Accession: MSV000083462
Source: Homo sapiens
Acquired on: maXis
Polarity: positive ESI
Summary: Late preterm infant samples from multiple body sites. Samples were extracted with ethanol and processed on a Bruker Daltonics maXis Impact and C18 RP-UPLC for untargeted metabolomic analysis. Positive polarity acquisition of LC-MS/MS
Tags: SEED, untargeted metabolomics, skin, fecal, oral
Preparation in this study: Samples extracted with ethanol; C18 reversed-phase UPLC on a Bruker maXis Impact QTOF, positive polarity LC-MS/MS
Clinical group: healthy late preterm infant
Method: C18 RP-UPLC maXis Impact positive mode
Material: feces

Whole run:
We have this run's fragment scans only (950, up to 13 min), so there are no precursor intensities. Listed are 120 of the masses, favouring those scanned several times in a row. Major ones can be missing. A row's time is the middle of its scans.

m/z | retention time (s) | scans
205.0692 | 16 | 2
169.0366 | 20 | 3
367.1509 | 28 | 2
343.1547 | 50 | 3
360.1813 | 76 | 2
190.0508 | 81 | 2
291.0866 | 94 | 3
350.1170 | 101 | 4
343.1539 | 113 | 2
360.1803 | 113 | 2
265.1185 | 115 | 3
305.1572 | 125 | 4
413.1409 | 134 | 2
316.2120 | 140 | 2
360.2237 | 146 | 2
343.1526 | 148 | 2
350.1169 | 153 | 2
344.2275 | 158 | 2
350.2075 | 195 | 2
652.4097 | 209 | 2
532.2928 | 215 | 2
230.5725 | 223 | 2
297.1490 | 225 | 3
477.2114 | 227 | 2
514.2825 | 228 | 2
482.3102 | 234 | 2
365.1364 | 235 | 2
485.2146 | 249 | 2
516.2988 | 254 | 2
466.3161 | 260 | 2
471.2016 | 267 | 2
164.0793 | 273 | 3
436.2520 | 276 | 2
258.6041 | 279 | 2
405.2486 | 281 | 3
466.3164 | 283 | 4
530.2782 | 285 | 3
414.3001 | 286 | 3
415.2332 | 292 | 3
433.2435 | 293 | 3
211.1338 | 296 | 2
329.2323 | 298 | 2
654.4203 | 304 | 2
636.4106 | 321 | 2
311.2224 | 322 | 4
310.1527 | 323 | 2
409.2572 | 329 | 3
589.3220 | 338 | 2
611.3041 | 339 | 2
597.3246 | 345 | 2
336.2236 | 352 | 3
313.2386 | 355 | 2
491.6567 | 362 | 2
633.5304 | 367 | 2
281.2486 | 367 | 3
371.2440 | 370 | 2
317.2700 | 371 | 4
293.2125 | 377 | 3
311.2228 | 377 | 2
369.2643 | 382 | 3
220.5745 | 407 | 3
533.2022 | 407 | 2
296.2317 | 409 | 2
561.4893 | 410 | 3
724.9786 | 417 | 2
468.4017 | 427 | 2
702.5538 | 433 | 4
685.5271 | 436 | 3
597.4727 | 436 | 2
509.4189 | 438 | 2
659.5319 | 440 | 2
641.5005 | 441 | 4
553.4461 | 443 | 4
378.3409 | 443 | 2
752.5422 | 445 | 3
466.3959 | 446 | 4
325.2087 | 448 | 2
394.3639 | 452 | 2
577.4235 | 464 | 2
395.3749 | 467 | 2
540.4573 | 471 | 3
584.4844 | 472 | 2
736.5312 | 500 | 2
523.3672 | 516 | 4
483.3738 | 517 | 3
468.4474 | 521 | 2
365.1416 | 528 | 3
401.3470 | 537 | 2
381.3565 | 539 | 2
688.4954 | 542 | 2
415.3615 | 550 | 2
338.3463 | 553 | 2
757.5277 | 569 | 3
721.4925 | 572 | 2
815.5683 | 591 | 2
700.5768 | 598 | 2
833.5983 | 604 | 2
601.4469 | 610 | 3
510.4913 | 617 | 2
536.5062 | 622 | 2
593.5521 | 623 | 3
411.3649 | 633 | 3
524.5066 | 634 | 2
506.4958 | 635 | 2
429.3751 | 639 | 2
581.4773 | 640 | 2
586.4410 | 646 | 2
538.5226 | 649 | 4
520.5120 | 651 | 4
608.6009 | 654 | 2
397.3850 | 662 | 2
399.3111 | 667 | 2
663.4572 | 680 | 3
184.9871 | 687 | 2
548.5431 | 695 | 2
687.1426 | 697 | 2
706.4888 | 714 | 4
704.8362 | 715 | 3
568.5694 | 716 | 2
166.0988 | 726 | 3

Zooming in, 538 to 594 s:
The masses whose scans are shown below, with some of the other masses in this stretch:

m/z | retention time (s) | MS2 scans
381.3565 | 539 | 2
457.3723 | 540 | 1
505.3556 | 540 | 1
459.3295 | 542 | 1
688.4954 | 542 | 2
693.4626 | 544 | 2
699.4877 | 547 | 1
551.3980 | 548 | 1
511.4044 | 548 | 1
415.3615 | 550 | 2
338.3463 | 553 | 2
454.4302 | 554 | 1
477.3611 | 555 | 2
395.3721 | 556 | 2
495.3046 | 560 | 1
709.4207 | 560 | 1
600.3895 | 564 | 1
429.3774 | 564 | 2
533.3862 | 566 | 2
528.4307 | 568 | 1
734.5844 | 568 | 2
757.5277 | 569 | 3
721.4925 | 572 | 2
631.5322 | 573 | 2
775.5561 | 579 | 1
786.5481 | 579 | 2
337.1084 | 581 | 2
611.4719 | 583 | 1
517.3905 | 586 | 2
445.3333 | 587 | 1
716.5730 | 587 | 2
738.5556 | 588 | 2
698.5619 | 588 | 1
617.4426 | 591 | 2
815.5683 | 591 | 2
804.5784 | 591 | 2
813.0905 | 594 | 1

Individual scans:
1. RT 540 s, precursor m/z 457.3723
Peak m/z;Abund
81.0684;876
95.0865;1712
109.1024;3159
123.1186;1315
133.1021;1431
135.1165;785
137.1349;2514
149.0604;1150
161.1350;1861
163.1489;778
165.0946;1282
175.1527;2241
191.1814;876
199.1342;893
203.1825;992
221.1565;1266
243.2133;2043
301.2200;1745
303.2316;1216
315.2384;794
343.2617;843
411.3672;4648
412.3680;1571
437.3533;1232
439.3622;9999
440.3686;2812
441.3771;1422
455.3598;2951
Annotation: The ion is C30H49O3+. Confidence 0.98.
Peak formulas, by exact mass:
  m/z 81.0684 C6H9+
  m/z 95.0865 C7H11+
  m/z 109.1024 C8H13+
  m/z 123.1186 C9H15+
  m/z 133.1021 C10H13+
  m/z 135.1165 C10H15+
  m/z 149.0604 C9H9O2+
  m/z 163.1489 C12H19+
  m/z 191.1814 C14H23+
  m/z 199.1342 C11H19O3+
  m/z 221.1565 C14H21O2+
  m/z 243.2133 C18H27+
  m/z 301.2200 C20H29O2+
  m/z 303.2316 C20H31O2+
  m/z 343.2617 C23H35O2+
  m/z 411.3672 C29H47O+
  m/z 439.3622 C30H47O2+

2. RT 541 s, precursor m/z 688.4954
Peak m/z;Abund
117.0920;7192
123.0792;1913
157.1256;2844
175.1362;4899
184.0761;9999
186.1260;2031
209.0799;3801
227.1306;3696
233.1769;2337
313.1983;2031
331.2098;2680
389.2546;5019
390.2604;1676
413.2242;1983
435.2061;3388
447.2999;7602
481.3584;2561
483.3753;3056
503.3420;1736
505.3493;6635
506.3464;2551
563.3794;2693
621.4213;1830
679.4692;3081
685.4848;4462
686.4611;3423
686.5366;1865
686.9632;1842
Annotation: The ion is best explained as C37H71NO8P+.
Peak formulas, by exact mass:
  m/z 117.0920 C6H13O2+
  m/z 123.0792 C8H11O+
  m/z 184.0761 C12H10NO+
  m/z 209.0799 C11H13O4+
  m/z 233.1769 C12H25O4+
  m/z 621.4213 C36H62O6P+

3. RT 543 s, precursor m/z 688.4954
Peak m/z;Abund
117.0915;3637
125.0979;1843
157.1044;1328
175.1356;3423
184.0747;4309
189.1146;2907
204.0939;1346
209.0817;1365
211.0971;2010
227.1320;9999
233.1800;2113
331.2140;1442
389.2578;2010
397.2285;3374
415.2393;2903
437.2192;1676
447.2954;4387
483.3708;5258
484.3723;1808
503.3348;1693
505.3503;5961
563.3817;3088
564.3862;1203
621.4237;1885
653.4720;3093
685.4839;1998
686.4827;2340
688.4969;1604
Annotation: Low-mass fragments fit 125.0979 C8H13O+. No formula scored well. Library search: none.

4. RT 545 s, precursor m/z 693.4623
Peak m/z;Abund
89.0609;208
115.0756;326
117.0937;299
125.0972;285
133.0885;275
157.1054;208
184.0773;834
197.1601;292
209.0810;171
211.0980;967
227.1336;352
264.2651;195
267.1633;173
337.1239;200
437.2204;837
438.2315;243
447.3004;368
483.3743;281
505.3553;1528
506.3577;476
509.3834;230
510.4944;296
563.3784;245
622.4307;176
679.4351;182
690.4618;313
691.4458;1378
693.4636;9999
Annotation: Tentative composition C37H66NaO10+. This scan alone may not settle the call.

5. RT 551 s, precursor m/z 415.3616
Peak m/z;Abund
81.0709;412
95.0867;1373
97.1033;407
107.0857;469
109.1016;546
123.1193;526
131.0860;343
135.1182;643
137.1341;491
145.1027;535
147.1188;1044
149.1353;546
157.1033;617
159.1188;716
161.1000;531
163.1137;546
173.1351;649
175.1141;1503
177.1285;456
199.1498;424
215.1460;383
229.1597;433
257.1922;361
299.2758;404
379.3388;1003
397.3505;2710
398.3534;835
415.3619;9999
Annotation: Likely formula C28H46O2 ([M+H]+, ion C28H47O2+). This scan alone may not settle the call. Confidence 0.76.
Candidates for C28H46O2 [M+H]+, with the chance of each:
  CC(C)C(C)CCC(C)C1CCC2C3C(C=O)=C4CC(O)CCC4(C)C3CCC12C 0.12
  CC(CCCC(C)(C)C)C1CCC2C3C(=O)C=C4CC(O)CCC4(C)C3CCC12C 0.07
  7-Ketocampesterol, CC(C)C(C)CCC(C)C1CCC2C3C(=O)C=C4CC(O)CCC4(C)C3CCC12C 0.05
  other 0.76
Peak formulas, by exact mass:
  m/z 81.0709 C6H9+
  m/z 95.0867 C7H11+
  m/z 107.0857 C8H11+
  m/z 109.1016 C8H13+
  m/z 131.0860 C10H11+
  m/z 135.1182 C10H15+
  m/z 137.1341 C10H17+
  m/z 145.1027 C11H13+
  m/z 147.1188 C11H15+
  m/z 159.1188 C12H15+
  m/z 163.1137 C11H15O+
  m/z 177.1285 C12H17O+
  m/z 199.1498 C15H19+
  m/z 229.1597 C16H21O+
  m/z 257.1922 C18H25O+
  m/z 299.2758 C22H35+
  m/z 379.3388 C28H43+
  m/z 397.3505 C28H45O+
  m/z 415.3619 C28H47O2+ (precursor)

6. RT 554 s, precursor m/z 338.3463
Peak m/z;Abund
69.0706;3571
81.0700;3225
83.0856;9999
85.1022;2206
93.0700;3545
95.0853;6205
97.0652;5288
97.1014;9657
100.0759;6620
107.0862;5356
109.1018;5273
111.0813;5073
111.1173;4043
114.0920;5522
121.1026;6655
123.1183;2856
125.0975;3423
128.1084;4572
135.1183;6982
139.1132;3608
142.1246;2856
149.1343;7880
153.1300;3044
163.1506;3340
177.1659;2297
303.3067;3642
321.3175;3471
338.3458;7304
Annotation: A weak lead: FA 22:1 amide, C22H43NO, [M+H]+. Confidence 0.50.
Peak formulas, by exact mass:
  m/z 69.0706 C5H9+
  m/z 81.0700 C6H9+
  m/z 83.0856 C6H11+
  m/z 85.1022 C6H13+
  m/z 93.0700 C7H9+
  m/z 95.0853 C7H11+
  m/z 97.0652 C6H9O+
  m/z 97.1014 C7H13+
  m/z 100.0759 C5H10NO+
  m/z 107.0862 C8H11+
  m/z 109.1018 C8H13+
  m/z 111.0813 C7H11O+
  m/z 111.1173 C8H15+
  m/z 114.0920 C6H12NO+
  m/z 121.1026 C9H13+
  m/z 123.1183 C9H15+
  m/z 125.0975 C8H13O+
  m/z 128.1084 C7H14NO+
  m/z 135.1183 C10H15+
  m/z 139.1132 C9H15O+
  m/z 142.1246 C8H16NO+
  m/z 149.1343 C11H17+
  m/z 177.1659 C13H21+
  m/z 303.3067 C22H39+
  m/z 321.3175 C22H41O+
  m/z 338.3458 C22H44NO+ (precursor)

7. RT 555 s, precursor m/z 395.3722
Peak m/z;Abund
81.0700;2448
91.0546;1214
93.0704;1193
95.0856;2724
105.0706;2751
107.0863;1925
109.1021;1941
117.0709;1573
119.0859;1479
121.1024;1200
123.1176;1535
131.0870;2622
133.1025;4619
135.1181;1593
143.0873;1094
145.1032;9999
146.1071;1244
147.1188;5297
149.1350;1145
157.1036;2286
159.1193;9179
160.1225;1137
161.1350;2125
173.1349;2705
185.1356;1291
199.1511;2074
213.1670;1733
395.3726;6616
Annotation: Tentative composition C29H47+. This scan alone may not settle the call. Confidence 0.84.
Candidates, with the chance of each:
  Ikshusterol, CCC(CCC(C)C1CCC2C3C(O)C=C4CC(O)CCC4(C)C3CCC12C)C(C)C as [M+H-2H2O]+ 0.13
  Stigmast-4-ene-3,6-diol, CCC(CCC(C)C1CCC2C3CC(O)C4=CC(O)CCC4(C)C3CCC12C)C(C)C as [M+H-2H2O]+ 0.03
  CCC(CCC(C)C1CCC2C3C=CC4=CC=CCC4(C)C3CCC12C)C(C)C as [M+H]+ 0.03
  other 0.81
Peak formulas, by exact mass:
  m/z 81.0700 C6H9+
  m/z 91.0546 C7H7+
  m/z 93.0704 C7H9+
  m/z 95.0856 C7H11+
  m/z 105.0706 C8H9+
  m/z 107.0863 C8H11+
  m/z 109.1021 C8H13+
  m/z 117.0709 C9H9+
  m/z 119.0859 C9H11+
  m/z 121.1024 C9H13+
  m/z 123.1176 C9H15+
  m/z 131.0870 C10H11+
  m/z 133.1025 C10H13+
  m/z 135.1181 C10H15+
  m/z 143.0873 C11H11+
  m/z 145.1032 C11H13+
  m/z 147.1188 C11H15+

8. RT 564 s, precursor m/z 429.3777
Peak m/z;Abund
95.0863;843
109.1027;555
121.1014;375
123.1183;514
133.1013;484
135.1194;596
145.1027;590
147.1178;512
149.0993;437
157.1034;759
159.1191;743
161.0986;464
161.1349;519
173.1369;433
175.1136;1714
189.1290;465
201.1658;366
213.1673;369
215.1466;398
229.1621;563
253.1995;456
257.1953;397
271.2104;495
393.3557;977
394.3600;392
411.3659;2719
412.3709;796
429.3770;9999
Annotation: Tentatively CCC(CCC(C)C1CCC2C3C(=O)C=C4CC(O)CCC4(C)C3CCC12C)C(C)C or a related isomer (C29H48O2, [M+H]+). Confidence 0.51. Likely class: Steroids and steroid derivatives.
Candidates for C29H48O2 [M+H]+, with the chance of each:
  CCC(CCC(C)C1CCC2C3C(=O)C=C4CC(O)CCC4(C)C3CCC12C)C(C)C 0.24
  6alpha-hydroxystigmast-4-en-3-one, CCC(CCC(C)C1CCC2C3CC(O)C4=CC(=O)CCC4(C)C3CCC12C)C(C)C 0.10
  CCC(CCC(C)C1CCC2C3C(C=O)=C4CC(O)CCC4(C)C3CCC12C)C(C)C 0.05
  other 0.61
Peak formulas, by exact mass:
  m/z 95.0863 C7H11+
  m/z 109.1027 C8H13+
  m/z 121.1014 C9H13+
  m/z 123.1183 C9H15+
  m/z 133.1013 C10H13+
  m/z 145.1027 C11H13+
  m/z 147.1178 C11H15+
  m/z 175.1136 C12H15O+
  m/z 189.1290 C13H17O+
  m/z 201.1658 C15H21+
  m/z 393.3557 C29H45+
  m/z 411.3659 C29H47O+
  m/z 429.3770 C29H49O2+ (precursor)

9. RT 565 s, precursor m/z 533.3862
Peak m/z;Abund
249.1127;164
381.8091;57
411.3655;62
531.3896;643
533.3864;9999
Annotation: Tentative composition C30H54NaO6+. This ion alone may not settle the call.

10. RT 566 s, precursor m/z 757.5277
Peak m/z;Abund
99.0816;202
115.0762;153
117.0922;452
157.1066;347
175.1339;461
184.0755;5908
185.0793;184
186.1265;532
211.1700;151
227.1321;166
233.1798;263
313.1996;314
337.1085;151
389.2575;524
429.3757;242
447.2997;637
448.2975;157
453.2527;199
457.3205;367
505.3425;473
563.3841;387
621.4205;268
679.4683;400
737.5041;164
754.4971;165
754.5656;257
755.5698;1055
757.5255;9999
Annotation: Tentative composition C42H75N2NaO6P+. This ion alone may not settle the call. Confidence 0.85.
Peak formulas, by exact mass:
  m/z 117.0922 C6H13O2+
  m/z 175.1339 C9H19O3+
  m/z 757.5255 C42H75N2NaO6P+ (precursor)

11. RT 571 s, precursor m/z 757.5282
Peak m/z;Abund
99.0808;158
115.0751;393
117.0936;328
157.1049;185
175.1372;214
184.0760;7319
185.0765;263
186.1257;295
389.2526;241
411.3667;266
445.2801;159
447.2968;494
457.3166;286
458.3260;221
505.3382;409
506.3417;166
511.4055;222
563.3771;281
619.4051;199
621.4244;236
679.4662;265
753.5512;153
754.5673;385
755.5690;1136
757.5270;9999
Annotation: Tentative composition C42H75N2NaO6P+. This ion alone may not settle the call. Confidence 0.85.
Peak formulas, by exact mass:
  m/z 115.0751 C6H11O2+
  m/z 184.0760 C12H10NO+
  m/z 186.1257 C11H17NNa+
  m/z 757.5270 C42H75N2NaO6P+ (precursor)

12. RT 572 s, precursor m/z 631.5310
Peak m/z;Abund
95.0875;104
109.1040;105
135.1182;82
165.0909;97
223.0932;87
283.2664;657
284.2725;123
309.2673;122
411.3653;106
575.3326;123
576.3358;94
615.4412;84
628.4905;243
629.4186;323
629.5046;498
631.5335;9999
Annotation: Tentative composition C38H72NaO5+. This ion alone may not settle the call.

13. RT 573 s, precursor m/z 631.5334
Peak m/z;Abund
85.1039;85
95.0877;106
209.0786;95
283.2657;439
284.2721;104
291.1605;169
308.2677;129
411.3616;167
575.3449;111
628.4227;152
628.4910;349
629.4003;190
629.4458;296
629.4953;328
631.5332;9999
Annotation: Tentative composition C38H72NaO5+. This ion alone may not settle the call.

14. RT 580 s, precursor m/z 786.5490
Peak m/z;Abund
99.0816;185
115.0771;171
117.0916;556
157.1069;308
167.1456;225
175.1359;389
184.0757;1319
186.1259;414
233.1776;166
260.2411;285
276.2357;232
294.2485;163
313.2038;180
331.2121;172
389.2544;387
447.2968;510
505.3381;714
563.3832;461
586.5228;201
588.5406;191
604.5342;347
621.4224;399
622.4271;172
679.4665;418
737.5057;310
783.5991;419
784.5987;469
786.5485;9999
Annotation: Tentative composition C44H78NNaO7P+. This ion alone may not settle the call. Confidence 0.60.
Peak formulas, by exact mass:
  m/z 99.0816 C6H11O+
  m/z 115.0771 C6H11O2+
  m/z 117.0916 C6H13O2+
  m/z 276.2357 C18H30NO+
  m/z 786.5485 C44H78NNaO7P+ (precursor)

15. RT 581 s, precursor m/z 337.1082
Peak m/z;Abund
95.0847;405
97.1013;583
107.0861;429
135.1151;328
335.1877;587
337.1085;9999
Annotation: Tentative composition C18H18NaO5+. This scan alone may not settle the call. Confidence 0.68.
Peak formulas, by exact mass:
  m/z 97.1013 C7H13+
  m/z 107.0861 C8H11+
  m/z 337.1085 C18H18NaO5+ (precursor)

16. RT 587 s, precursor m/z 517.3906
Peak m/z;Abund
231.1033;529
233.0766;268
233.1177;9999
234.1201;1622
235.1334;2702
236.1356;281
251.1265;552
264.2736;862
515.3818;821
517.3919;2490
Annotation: Likely formula C30H54O5 ([M+Na]+, ion C30H54NaO5+). This scan alone may not settle the call. Confidence 0.81.

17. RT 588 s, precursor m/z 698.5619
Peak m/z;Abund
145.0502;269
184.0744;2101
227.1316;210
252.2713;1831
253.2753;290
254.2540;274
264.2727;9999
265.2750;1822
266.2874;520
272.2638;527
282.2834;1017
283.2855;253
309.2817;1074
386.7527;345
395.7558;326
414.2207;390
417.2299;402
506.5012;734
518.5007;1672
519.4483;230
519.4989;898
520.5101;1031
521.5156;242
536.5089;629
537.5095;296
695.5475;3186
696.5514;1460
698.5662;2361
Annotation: Level 3: HexCer 18:1;O2/16:1 | C40H75NO8 | [M+H]+.
Peak formulas, by exact mass:
  m/z 252.2713 C17H34N+
  m/z 266.2874 C18H36N+
  m/z 309.2817 C20H37O2+
  m/z 520.5101 C34H66NO2+
  m/z 536.5089 C34H66NO3+

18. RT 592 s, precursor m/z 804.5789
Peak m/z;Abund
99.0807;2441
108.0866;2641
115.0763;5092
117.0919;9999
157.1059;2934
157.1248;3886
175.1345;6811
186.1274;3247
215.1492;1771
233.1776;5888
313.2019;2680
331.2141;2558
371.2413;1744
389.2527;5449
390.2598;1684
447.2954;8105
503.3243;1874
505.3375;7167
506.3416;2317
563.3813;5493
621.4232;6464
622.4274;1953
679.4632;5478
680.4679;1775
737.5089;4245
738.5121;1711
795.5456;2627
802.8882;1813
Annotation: No formula scored well. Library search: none.

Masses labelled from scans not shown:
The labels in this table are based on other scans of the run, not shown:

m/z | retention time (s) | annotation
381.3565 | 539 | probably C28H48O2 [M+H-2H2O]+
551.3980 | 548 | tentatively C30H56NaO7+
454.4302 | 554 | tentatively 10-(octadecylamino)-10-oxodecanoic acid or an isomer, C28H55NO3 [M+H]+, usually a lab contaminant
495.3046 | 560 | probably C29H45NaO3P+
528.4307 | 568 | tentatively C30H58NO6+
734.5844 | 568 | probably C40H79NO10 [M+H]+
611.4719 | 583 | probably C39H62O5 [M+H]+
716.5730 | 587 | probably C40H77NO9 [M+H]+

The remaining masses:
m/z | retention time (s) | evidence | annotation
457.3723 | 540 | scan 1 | C30H49O3+
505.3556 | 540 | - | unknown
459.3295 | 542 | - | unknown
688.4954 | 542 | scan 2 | C37H71NO8P+
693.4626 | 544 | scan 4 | tentatively C37H66NaO10+
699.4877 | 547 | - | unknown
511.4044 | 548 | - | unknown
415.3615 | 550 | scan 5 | probably C28H46O2 [M+H]+
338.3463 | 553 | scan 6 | tentatively FA 22:1 amide, C22H43NO [M+H]+, usually a lab contaminant
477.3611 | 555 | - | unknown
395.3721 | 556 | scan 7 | tentatively C29H47+
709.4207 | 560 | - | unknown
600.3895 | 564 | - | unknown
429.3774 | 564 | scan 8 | tentatively CCC(CCC(C)C1CCC2C3C(=O)C=C4CC(O)CCC4(C)C3CCC12C)C(C)C or an isomer, C29H48O2 [M+H]+
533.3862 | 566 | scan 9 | tentatively C30H54NaO6+
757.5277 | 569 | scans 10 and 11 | tentatively C42H75N2NaO6P+
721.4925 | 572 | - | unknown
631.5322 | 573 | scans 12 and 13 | tentatively C38H72NaO5+
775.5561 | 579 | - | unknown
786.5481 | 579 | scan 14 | tentatively C44H78NNaO7P+
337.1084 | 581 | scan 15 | tentatively C18H18NaO5+
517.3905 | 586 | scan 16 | probably C30H54O5 [M+Na]+
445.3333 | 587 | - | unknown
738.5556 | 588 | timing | probably [M+Na]+ of the molecule that gives 716.5730 (C40H77NO9)
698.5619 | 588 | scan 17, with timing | HexCer 18:1;O2/16:1, C40H75NO8 [M+H]+, though it may just be [M+H-H2O]+ of the molecule that gives 716.5730 (C40H77NO9)
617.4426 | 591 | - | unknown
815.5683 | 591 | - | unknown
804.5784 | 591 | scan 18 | unknown
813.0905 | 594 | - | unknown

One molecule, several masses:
- At 587 s, 2 masses probably come from one molecule, C40H77NO9: 716.5730 [M+H]+ and 738.5556 [M+Na]+.